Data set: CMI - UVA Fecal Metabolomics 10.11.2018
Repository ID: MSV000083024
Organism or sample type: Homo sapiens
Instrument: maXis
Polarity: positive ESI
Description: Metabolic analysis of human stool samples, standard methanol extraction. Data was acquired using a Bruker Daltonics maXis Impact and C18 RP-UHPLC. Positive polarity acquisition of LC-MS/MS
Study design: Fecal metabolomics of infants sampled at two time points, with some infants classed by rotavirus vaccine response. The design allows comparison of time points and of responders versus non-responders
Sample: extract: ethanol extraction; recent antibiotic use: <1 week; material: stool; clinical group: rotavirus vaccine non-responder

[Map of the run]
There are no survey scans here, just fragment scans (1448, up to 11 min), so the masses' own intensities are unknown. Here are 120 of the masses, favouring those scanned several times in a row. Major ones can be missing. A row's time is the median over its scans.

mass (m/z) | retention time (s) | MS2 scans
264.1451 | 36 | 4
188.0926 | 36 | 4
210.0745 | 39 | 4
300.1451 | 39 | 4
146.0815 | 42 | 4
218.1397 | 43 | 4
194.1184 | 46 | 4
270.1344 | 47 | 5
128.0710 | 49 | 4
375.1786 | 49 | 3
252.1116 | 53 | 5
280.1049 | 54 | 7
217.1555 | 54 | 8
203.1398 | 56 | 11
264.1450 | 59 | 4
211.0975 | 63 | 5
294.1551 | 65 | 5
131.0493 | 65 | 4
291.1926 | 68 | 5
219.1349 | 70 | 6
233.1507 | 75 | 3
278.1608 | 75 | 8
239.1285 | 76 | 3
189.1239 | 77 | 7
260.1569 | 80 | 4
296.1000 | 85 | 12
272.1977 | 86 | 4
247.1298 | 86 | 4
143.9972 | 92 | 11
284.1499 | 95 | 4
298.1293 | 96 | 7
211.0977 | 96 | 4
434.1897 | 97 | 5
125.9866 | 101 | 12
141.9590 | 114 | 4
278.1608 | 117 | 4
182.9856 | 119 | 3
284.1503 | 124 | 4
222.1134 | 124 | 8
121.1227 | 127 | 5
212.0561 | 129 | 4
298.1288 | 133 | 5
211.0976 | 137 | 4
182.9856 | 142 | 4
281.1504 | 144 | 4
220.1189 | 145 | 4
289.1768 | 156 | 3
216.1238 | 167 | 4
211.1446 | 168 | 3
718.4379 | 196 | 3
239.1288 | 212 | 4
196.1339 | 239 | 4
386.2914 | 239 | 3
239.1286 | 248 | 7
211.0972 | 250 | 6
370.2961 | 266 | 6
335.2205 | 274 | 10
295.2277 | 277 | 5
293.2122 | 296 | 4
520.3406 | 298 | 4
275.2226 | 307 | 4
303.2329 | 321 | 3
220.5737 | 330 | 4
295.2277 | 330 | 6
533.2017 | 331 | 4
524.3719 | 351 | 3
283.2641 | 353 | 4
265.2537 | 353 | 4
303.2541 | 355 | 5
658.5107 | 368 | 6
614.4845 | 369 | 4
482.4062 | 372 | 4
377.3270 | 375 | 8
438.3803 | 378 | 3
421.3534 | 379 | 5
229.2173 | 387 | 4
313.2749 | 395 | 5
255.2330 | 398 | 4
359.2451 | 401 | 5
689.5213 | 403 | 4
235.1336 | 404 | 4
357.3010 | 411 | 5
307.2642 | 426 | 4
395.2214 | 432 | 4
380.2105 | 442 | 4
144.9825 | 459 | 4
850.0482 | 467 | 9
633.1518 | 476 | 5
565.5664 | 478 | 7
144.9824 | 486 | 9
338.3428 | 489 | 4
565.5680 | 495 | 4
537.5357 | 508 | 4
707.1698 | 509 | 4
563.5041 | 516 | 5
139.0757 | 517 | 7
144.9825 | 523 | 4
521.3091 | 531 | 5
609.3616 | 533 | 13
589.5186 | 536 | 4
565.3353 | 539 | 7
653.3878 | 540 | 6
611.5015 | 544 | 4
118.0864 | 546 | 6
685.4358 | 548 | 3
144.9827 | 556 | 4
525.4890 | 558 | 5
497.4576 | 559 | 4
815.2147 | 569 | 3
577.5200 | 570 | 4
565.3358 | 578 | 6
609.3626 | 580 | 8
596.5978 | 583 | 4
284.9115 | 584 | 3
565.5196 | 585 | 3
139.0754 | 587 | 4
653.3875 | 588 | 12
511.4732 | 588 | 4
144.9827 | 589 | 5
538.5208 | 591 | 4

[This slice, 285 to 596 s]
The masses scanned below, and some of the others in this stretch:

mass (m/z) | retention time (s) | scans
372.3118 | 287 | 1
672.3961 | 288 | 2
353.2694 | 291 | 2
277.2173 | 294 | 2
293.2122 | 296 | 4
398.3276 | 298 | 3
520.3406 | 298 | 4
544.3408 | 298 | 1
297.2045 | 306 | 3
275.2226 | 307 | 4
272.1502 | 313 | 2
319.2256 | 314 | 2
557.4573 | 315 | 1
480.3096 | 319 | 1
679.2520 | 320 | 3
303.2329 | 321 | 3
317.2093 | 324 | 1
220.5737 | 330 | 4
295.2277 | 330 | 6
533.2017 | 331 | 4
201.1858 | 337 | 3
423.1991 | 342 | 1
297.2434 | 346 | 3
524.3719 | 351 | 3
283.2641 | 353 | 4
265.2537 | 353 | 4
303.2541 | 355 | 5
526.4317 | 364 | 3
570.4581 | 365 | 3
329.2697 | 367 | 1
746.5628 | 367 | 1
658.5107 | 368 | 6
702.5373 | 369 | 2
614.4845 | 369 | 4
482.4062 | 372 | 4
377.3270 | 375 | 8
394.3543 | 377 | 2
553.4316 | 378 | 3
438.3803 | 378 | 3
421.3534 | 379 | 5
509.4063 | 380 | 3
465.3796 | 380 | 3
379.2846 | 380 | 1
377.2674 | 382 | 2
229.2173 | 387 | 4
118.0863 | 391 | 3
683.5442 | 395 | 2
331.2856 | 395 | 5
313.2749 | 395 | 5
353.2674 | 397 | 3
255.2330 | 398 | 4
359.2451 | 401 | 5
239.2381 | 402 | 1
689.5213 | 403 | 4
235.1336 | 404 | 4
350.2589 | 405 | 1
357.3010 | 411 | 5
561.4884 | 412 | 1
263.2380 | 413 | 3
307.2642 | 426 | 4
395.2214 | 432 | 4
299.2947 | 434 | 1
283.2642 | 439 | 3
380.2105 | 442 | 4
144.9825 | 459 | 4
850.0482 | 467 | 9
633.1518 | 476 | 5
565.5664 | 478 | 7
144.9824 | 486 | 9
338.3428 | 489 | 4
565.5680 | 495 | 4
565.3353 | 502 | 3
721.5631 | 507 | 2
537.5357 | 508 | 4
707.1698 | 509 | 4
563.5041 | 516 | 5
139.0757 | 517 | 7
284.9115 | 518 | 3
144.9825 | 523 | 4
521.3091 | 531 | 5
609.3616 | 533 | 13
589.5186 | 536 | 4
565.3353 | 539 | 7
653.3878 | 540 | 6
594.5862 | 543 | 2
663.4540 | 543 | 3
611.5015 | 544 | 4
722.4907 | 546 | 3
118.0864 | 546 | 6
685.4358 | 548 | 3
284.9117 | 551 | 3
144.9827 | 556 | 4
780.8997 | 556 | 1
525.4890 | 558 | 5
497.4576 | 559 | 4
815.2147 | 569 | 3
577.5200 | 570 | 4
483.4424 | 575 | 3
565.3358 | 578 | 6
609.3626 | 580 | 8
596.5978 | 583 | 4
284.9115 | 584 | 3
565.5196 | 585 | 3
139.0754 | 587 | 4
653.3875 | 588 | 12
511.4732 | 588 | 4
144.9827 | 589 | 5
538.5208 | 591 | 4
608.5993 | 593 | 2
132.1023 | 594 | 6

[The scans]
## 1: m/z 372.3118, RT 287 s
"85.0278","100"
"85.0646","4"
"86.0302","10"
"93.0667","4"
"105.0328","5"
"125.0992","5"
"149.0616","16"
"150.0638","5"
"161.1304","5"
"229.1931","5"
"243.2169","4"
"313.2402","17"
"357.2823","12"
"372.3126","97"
The ion is C21H42NO4+. (p = 0.99).
Annotated peaks:
85.0278 C4H5O2+
85.0646 C5H9O+
105.0328 C7H5O+
372.3126 C21H42NO4+ precursor

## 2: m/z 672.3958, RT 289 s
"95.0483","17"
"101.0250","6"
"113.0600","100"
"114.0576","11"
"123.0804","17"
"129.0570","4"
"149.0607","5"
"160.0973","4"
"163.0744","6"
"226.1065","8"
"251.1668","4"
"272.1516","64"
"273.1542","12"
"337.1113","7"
Small ions: 123.0804 C8H11O+, 113.0600 C6H9O2+.

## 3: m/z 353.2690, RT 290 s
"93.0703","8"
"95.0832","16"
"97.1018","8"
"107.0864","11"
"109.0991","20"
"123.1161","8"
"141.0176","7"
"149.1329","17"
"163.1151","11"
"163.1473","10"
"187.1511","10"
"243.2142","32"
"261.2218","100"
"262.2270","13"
A weak lead: MG 18:3, C21H36O4, [M+H]+. (p = 0.58).
Annotated peaks:
93.0703 C7H9+
97.1018 C7H13+
107.0864 C8H11+
123.1161 C9H15+
141.0176 C6H5O4+
149.1329 C11H17+
261.2218 C18H29O+

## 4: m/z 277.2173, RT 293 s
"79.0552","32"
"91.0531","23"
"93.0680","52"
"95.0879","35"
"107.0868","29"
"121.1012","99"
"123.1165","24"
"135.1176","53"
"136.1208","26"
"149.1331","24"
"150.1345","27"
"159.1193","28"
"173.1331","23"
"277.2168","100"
The ion is C18H29O2+. Some main peaks are unassigned, so the spectrum may be mixed.

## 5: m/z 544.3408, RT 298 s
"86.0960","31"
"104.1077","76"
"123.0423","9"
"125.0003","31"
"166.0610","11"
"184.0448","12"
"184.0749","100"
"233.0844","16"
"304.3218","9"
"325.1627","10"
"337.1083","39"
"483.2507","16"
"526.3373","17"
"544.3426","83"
Fragments are those of a lysophosphatidylcholine. Mass fits LPC 20:4, C28H50NO7P, as [M+H]+. Double-bond position and branching are not determined.
Annotated peaks:
86.0960 C5H12N+
104.1077 C5H14NO+
125.0003 C2H6O4P+
233.0844 C16H11NO+•
544.3426 C28H51NO7P+ precursor

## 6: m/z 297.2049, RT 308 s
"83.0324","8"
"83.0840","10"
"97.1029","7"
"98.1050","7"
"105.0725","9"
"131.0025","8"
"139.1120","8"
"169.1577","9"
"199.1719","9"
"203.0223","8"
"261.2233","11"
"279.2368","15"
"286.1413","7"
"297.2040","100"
The ion is C15H30NaO4+. Another ion of the same compound would help confirm this.

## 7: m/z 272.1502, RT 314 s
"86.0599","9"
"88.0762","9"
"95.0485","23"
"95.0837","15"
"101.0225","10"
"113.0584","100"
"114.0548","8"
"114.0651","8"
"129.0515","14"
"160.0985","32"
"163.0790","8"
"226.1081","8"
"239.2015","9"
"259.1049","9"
Tentative composition C13H22NO5+. A better scan would help confirm this.

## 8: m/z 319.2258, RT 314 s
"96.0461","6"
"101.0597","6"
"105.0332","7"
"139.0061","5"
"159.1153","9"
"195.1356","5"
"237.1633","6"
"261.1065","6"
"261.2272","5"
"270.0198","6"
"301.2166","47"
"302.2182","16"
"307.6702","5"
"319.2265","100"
Small ions: 101.0597 C5H9O2+.

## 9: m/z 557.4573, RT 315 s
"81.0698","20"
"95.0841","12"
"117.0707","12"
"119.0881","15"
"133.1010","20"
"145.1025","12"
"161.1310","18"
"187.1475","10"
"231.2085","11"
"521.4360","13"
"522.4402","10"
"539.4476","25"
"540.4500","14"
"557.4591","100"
The ion is C36H61O4+.

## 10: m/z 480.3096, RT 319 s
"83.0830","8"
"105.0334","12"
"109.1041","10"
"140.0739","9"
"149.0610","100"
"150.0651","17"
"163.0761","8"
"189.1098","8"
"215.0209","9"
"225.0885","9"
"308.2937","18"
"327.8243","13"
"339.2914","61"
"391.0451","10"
[M+H]+ of LPE 18:1, C23H46NO7P (rule-based lipid annotation). The chain is known only by its carbons and double bonds.
Annotated peaks:
105.0334 C7H5O+
163.0761 C10H11O2+
225.0885 C8H18O5P+

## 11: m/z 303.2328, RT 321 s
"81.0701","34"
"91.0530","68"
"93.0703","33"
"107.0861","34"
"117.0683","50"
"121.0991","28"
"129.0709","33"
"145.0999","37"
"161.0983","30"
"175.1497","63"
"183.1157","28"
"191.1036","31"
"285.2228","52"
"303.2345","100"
Losses from the precursor: H2O to 285.2228. Small ions: 107.0861 C8H11+, 93.0703 C7H9+, 81.0701 C6H9+.

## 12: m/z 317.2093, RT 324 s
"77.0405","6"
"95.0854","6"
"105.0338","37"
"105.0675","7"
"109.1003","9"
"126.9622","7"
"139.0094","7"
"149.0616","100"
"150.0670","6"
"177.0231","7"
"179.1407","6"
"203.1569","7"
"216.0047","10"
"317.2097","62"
The ion is C18H30NaO3+. Another ion of the same compound would help confirm this. Some main peaks are unassigned, so the spectrum may be mixed.

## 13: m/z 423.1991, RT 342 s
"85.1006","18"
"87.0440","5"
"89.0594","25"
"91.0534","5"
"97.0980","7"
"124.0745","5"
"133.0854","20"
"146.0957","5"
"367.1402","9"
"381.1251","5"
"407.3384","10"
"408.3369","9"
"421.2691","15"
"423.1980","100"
The ion is C20H32NaO8+. Another ion of the same compound would help confirm this.

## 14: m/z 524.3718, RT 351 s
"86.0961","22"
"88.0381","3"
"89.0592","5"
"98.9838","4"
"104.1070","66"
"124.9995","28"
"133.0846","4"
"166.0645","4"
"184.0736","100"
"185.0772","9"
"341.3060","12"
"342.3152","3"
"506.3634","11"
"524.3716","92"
Level 3: LPC 18:0 | C26H54NO7P | [M+H]+.
Annotated peaks:
86.0961 C5H12N+
98.9838 H4O4P+
104.1070 C5H14NO+
124.9995 C2H6O4P+
184.0736 C5H15NO4P+
341.3060 C21H41O3+
506.3634 C26H53NO6P+
524.3716 C26H55NO7P+ precursor

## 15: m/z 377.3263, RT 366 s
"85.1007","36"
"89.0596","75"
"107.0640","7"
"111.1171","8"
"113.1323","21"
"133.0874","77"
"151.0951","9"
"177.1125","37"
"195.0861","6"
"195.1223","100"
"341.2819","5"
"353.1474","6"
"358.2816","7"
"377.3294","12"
Small ions: 113.1323 C8H17+, 111.1171 C8H15+, 89.0596 C4H9O2+, 85.1007 C6H13+. Often a marker: 89.0596 (polyethylene glycol unit); isomers are possible.

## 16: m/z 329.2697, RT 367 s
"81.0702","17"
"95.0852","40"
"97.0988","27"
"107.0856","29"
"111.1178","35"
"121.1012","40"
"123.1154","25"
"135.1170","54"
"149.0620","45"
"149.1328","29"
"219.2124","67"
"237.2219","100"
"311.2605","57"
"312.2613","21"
Small ions: 121.1012 C9H13+, 107.0856 C8H11+, 95.0852 C7H11+, 81.0702 C6H9+.

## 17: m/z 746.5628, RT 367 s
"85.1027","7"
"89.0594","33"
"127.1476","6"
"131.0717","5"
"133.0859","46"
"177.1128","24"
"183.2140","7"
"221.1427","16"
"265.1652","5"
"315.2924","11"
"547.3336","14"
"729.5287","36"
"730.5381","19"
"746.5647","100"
The ion is C37H80NO13+. (p = 0.96). Likely class: Organooxygen compounds.
Annotated peaks:
89.0594 C4H9O2+
127.1476 C9H19+
133.0859 C6H13O3+
177.1128 C8H17O4+
265.1652 C12H25O6+
315.2924 C22H37N+•
547.3336 C24H51O13+
746.5647 C37H80NO13+ precursor

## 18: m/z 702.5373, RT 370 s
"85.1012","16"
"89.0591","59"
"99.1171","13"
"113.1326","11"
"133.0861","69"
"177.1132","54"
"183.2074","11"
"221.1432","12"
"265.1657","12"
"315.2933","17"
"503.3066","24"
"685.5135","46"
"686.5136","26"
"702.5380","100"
The ion is C35H76NO12+. (p = 0.98). Likely class: Organooxygen compounds.
Annotated peaks:
85.1012 C6H13+
89.0591 C4H9O2+
99.1171 C7H15+
113.1326 C8H17+
133.0861 C6H13O3+
177.1132 C8H17O4+
265.1657 C12H25O6+
315.2933 C22H37N+•
503.3066 C22H47O12+
685.5135 C35H73O12+
702.5380 C35H76NO12+ precursor

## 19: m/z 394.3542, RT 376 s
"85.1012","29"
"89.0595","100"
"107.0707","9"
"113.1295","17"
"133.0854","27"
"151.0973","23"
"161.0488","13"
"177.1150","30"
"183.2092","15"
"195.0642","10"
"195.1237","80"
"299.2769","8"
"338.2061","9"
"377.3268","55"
[M+NH4]+ of C21H44O5; a weak lead is 2-[2-[2-(2-tridecoxyethoxy)ethoxy]ethoxy]ethanol, CCCCCCCCCCCCCOCCOCCOCCOCCO or something close to it. (p = 0.57).
Annotated peaks:
85.1012 C6H13+
107.0707 C4H11O3+
151.0973 C6H15O4+
195.1237 C8H19O5+
377.3268 C21H45O5+

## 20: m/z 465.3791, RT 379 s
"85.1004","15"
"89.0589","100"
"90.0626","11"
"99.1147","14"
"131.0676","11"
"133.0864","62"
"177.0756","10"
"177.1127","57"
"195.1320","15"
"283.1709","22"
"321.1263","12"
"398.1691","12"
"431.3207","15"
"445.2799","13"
Tentative composition C25H53O7+. (p = 0.58).
Ranked candidates for C25H52O7 [M+H]+:
CCCCCCCCCCCCCOCCOCCOCCOCCOCCOCCO: 0.32
something else: 0.68
Annotated peaks:
85.1004 C6H13+
177.0756 C7H13O5+

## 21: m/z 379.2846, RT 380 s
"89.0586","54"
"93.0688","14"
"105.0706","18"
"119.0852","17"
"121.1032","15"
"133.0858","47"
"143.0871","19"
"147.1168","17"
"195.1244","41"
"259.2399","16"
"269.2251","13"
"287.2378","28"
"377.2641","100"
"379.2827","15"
Tentative composition C23H39O4+. The call may need more than this one scan.

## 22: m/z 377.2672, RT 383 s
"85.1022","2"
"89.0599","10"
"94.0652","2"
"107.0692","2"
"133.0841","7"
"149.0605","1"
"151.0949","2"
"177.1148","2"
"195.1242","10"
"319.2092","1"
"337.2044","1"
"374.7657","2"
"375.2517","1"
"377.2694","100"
Small ions: 94.0652 C6H8N+, 89.0599 C4H9O2+. Often a marker: 89.0599 (polyethylene glycol unit); isomers are possible.

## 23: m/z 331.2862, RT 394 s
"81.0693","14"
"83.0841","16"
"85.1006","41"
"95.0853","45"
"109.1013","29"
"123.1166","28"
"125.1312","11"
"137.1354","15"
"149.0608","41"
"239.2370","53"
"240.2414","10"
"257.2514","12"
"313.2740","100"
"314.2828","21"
C19H38O4, [M+H]+: MG 16:0 or an isomer (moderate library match). Could also be Ceratodictyol.
Annotated peaks:
81.0693 C6H9+
85.1006 C6H13+
95.0853 C7H11+
109.1013 C8H13+
123.1166 C9H15+
239.2370 C16H31O+
313.2740 C19H37O3+

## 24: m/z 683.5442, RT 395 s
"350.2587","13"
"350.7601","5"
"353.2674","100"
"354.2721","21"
Appears at about the same time as scan 23, and the two masses fit one molecule, C19H38O4, as [M+H]+ there and [2M+Na]+ here. So this ion is probably C38H76NaO8+.
Annotated peaks:
353.2674 C19H38NaO4+

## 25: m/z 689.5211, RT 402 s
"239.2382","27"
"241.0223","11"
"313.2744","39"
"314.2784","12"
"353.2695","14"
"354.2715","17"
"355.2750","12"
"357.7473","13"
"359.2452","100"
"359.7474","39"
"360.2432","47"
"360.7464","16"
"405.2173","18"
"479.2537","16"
No confident match or formula.

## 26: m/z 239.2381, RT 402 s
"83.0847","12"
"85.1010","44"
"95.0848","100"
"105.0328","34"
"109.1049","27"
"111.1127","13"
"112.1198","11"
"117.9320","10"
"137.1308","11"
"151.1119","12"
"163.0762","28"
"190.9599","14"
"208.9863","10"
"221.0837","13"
Tentative composition C16H31O+.

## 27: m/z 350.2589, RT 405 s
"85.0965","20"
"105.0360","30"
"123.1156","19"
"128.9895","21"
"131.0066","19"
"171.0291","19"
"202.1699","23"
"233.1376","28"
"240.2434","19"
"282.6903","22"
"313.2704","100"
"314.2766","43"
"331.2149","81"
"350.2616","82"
Unknown.

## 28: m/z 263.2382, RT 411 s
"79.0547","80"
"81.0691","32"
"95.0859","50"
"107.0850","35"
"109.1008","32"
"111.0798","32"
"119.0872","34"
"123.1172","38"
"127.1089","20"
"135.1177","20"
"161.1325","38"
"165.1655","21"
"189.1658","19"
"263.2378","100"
The ion is C18H31O+. Possibly formed in the source. (p = 0.98).
Annotated peaks:
79.0547 C6H7+
81.0691 C6H9+
95.0859 C7H11+
107.0850 C8H11+
109.1008 C8H13+
111.0798 C7H11O+
123.1172 C9H15+
135.1177 C10H15+
161.1325 C12H17+
263.2378 C18H31O+ precursor

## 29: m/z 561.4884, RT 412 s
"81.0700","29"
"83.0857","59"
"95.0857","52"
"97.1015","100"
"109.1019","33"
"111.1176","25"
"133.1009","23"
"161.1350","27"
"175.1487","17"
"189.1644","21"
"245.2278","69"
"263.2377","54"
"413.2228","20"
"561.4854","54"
The ion is C36H65O4+. (p = 1.00).
Annotated peaks:
81.0700 C6H9+
83.0857 C6H11+
95.0857 C7H11+
97.1015 C7H13+
109.1019 C8H13+
111.1176 C8H15+
133.1009 C10H13+
175.1487 C13H19+
189.1644 C14H21+
245.2278 C18H29+
263.2377 C18H31O+
561.4854 C36H65O4+ precursor

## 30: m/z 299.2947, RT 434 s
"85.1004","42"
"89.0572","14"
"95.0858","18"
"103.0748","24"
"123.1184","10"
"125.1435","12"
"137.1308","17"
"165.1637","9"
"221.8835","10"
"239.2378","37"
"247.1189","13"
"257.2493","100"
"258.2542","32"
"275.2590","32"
Tentative composition C19H39O2+.

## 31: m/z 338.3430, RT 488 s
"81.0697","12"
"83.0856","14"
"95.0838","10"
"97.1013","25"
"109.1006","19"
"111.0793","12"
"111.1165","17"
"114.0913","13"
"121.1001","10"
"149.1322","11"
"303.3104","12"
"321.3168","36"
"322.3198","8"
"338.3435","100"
Ion C22H44NO+, likely [M+H]+ of C22H43NO; structure open. (p = 0.96). Likely class: Fatty Acyls.
Annotated peaks:
81.0697 C6H9+
83.0856 C6H11+
97.1013 C7H13+
109.1006 C8H13+
111.1165 C8H15+
114.0913 C6H12NO+
149.1322 C11H17+
321.3168 C22H41O+
338.3435 C22H44NO+ precursor

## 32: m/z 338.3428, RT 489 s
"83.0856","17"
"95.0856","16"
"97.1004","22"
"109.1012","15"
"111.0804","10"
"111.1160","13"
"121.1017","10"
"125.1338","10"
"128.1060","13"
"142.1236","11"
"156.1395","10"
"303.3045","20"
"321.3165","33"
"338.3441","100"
Ion C22H44NO+, likely [M+H]+ of C22H43NO; structure open. (p = 0.97). Likely class: Fatty Acyls.
Annotated peaks:
83.0856 C6H11+
95.0856 C7H11+
97.1004 C7H13+
109.1012 C8H13+
111.0804 C7H11O+
111.1160 C8H15+
121.1017 C9H13+
142.1236 C8H16NO+
303.3045 C22H39+
321.3165 C22H41O+
338.3441 C22H44NO+ precursor

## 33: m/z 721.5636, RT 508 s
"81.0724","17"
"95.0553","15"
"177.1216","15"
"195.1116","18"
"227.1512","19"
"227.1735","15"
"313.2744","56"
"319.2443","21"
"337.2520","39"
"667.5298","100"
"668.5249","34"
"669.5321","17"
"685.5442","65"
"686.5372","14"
The ion is C43H77O8+. (p = 0.96).
Annotated peaks:
313.2744 C19H37O3+
337.2520 C24H33O+
667.5298 C43H71O5+
668.5249 C39H72O8+•
685.5442 C43H73O6+

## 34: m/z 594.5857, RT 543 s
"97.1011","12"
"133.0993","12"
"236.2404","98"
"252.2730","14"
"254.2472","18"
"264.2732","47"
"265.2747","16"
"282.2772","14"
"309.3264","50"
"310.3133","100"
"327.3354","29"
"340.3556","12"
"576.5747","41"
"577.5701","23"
Tentative composition C38H76NO3+. Some main peaks are unassigned, so the spectrum may be mixed.

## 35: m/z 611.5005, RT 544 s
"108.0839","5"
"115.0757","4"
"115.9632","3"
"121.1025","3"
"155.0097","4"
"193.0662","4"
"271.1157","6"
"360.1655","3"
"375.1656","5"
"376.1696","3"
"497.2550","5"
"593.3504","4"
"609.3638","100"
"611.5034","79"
Tentative composition C38H68NaO4+. Another ion of the same compound would help confirm this.

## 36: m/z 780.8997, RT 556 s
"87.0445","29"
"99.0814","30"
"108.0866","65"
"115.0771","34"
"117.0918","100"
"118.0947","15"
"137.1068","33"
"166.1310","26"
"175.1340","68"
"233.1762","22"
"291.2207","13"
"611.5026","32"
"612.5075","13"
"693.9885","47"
Small ions: 117.0918 C6H13O2+, 87.0445 C4H7O2+.

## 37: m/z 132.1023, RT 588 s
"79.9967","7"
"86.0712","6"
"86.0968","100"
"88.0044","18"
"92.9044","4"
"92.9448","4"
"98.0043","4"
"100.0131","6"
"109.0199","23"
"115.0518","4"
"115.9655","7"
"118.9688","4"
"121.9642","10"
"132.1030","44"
Ion C6H14NO2+, likely [M+H]+ of C6H13NO2; structure open. (p = 0.92). Likely class: Carboxylic acids and derivatives.
Ranked candidates for C6H13NO2 [M+H]+:
Leucine, CC(C)CC(N)C(=O)O: 0.49
Isoleucine, CCC(C)C(N)C(=O)O: 0.07
something else: 0.44
Annotated peaks:
86.0968 C5H12N+
132.1030 C6H14NO2+ precursor

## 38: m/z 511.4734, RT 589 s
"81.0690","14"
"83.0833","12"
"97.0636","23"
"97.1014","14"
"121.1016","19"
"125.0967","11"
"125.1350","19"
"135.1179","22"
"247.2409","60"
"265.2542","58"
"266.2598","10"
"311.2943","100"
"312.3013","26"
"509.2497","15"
The ion is C32H63O4+. (p = 0.94).
Annotated peaks:
81.0690 C6H9+
97.1014 C7H13+
121.1016 C9H13+
125.0967 C8H13O+
135.1179 C10H15+
265.2542 C18H33O+
311.2943 C20H39O2+

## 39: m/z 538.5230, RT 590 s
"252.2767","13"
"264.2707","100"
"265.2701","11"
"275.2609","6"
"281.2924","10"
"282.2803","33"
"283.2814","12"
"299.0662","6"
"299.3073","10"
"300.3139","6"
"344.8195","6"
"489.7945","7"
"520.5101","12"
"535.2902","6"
[M+H]+ of Cer 18:1;O2/16:0, C34H67NO3 (rule-based lipid annotation). Double-bond positions are not determined.
Annotated peaks:
282.2803 C18H36NO+
520.5101 C34H66NO2+

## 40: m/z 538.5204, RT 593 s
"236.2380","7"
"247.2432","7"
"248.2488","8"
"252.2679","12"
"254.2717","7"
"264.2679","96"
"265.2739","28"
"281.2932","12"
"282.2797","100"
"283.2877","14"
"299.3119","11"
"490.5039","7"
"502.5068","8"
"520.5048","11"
The fragments point to ceramide: Cer 18:1;O2/16:0, C34H67NO3, [M+H]+. Double-bond positions are not determined.
Annotated peaks:
236.2380 C16H30N+
247.2432 C18H31+
252.2679 C17H34N+
264.2679 C18H34N+
282.2797 C18H36NO+

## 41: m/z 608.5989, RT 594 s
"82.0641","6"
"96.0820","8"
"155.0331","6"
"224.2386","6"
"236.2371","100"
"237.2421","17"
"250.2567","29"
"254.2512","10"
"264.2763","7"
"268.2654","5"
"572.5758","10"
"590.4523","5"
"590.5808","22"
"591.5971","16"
A weak lead: Cer 39:1;O2, C39H77NO3, [M+H]+. A better scan would help confirm this. (p = 0.69).
Annotated peaks:
236.2371 C16H30N+
572.5758 C39H74NO+

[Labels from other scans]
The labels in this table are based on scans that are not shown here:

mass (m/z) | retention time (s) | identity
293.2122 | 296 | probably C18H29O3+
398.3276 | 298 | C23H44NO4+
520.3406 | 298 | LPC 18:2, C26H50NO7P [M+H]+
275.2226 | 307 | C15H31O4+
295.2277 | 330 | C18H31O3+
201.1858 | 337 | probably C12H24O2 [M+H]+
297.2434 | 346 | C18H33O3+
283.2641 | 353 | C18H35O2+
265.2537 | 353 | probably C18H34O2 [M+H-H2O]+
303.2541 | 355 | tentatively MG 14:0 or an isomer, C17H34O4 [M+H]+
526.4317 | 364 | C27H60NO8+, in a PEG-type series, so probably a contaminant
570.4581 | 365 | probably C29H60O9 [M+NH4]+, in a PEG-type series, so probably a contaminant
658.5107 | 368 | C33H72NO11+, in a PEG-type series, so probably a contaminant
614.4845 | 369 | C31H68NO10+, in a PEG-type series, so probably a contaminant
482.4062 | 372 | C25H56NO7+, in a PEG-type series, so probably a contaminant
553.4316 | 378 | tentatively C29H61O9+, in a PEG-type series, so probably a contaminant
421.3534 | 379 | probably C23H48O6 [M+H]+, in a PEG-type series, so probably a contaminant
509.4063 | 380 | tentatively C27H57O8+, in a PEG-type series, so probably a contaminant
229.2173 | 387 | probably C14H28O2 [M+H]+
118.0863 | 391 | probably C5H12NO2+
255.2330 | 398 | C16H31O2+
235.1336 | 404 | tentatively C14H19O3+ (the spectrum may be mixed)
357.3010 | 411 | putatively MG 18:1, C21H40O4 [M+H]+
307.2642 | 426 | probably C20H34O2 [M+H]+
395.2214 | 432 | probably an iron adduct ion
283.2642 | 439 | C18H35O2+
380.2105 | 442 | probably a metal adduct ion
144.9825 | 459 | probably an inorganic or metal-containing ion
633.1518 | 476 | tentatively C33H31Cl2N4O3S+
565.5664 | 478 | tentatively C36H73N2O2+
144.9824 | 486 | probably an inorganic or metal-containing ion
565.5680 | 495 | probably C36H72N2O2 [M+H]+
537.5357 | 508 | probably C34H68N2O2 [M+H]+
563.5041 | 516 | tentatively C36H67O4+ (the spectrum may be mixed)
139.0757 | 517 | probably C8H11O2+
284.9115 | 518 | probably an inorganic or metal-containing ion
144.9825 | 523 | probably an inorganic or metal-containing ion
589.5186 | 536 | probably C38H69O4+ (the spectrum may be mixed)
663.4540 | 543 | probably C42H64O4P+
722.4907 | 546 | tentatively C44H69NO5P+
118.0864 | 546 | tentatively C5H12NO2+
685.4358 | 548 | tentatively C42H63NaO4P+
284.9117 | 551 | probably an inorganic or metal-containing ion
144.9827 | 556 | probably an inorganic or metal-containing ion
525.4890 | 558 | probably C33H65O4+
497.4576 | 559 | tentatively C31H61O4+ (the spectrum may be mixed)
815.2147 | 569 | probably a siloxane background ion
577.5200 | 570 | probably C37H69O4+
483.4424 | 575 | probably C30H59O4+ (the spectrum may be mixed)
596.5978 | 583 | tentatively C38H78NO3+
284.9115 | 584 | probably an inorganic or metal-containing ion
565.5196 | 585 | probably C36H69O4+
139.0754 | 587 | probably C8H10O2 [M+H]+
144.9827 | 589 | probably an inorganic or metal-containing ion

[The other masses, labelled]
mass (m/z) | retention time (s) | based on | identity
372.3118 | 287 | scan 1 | C21H42NO4+
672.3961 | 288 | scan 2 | unknown
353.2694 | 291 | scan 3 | tentatively MG 18:3, C21H36O4 [M+H]+
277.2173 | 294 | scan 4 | probably C18H29O2+ (the spectrum may be mixed)
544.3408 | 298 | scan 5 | LPC 20:4, C28H50NO7P [M+H]+
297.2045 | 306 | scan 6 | probably C15H30NaO4+
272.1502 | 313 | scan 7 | tentatively C13H22NO5+
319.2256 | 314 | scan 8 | unknown
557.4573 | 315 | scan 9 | probably C36H61O4+
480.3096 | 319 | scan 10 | LPE 18:1, C23H46NO7P [M+H]+
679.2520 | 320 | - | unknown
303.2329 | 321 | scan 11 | unknown
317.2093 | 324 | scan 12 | probably C18H30NaO3+ (the spectrum may be mixed)
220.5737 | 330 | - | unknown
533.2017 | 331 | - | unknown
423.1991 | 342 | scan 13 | probably C20H32NaO8+
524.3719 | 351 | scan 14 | LPC 18:0, C26H54NO7P [M+H]+
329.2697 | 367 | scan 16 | unknown
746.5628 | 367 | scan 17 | C37H80NO13+, in a PEG-type series, so probably a contaminant
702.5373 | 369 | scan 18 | C35H76NO12+, in a PEG-type series, so probably a contaminant
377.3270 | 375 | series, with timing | probably [M+H]+ of the molecule that gives 394.3543 (C21H44O5), usually a lab contaminant
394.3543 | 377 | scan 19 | tentatively 2-[2-[2-(2-tridecoxyethoxy)ethoxy]ethoxy]ethanol or an isomer, C21H44O5 [M+NH4]+, usually a lab contaminant
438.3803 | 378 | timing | probably [M+NH4]+ of the molecule that gives 421.3534 (C23H48O6), in a PEG-type series, so probably a contaminant
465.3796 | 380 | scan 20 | tentatively C25H53O7+, in a PEG-type series, so probably a contaminant
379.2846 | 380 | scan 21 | tentatively C23H39O4+
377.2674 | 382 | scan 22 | unknown
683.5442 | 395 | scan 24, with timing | probably [2M+Na]+ of the molecule that gives 331.2856 (tentatively MG 16:0 or an isomer)
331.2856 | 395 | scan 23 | tentatively MG 16:0 or an isomer, C19H38O4 [M+H]+
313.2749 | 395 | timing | probably [M+H-H2O]+ of the molecule that gives 331.2856 (tentatively MG 16:0 or an isomer)
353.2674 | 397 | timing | probably [M+Na]+ of the molecule that gives 331.2856 (tentatively MG 16:0 or an isomer)
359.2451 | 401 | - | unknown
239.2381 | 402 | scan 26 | tentatively C16H31O+
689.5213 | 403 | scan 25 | unknown
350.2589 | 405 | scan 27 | unknown
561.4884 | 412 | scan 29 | C36H65O4+
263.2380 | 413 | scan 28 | C18H31O+
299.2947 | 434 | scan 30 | tentatively C19H39O2+
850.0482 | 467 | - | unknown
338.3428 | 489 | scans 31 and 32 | probably C22H43NO [M+H]+
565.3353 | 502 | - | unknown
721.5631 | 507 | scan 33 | C43H77O8+
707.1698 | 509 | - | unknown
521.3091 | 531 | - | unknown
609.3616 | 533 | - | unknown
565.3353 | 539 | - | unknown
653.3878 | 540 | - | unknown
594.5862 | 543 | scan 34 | tentatively C38H76NO3+ (the spectrum may be mixed)
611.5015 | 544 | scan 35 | tentatively C38H68NaO4+
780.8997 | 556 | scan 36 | unknown
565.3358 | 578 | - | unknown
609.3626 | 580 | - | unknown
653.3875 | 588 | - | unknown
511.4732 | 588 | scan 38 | C32H63O4+
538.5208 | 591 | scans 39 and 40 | Cer 18:1;O2/16:0, C34H67NO3 [M+H]+
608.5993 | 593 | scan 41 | tentatively Cer 39:1;O2, C39H77NO3 [M+H]+
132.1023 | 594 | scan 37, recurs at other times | probably C6H13NO2 [M+H]+ (perhaps background, or a peak's tail)

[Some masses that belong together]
- At 377 s, 2 masses probably come from one molecule, tentatively 2-[2-[2-(2-tridecoxyethoxy)ethoxy]ethoxy]ethanol or an isomer (C21H44O5), usually a lab contaminant: 394.3543 [M+NH4]+ and 377.3270 [M+H]+.
- At 379 s, 2 masses probably come from one molecule, C23H48O6, in a PEG-type series, so probably a contaminant: 421.3534 [M+H]+ and 438.3803 [M+NH4]+.
- At 395 s, 4 masses probably come from one molecule, tentatively MG 16:0 or an isomer (C19H38O4): 331.2856 [M+H]+, 353.2674 [M+Na]+, 313.2749 [M+H-H2O]+ and 683.5442 [2M+Na]+.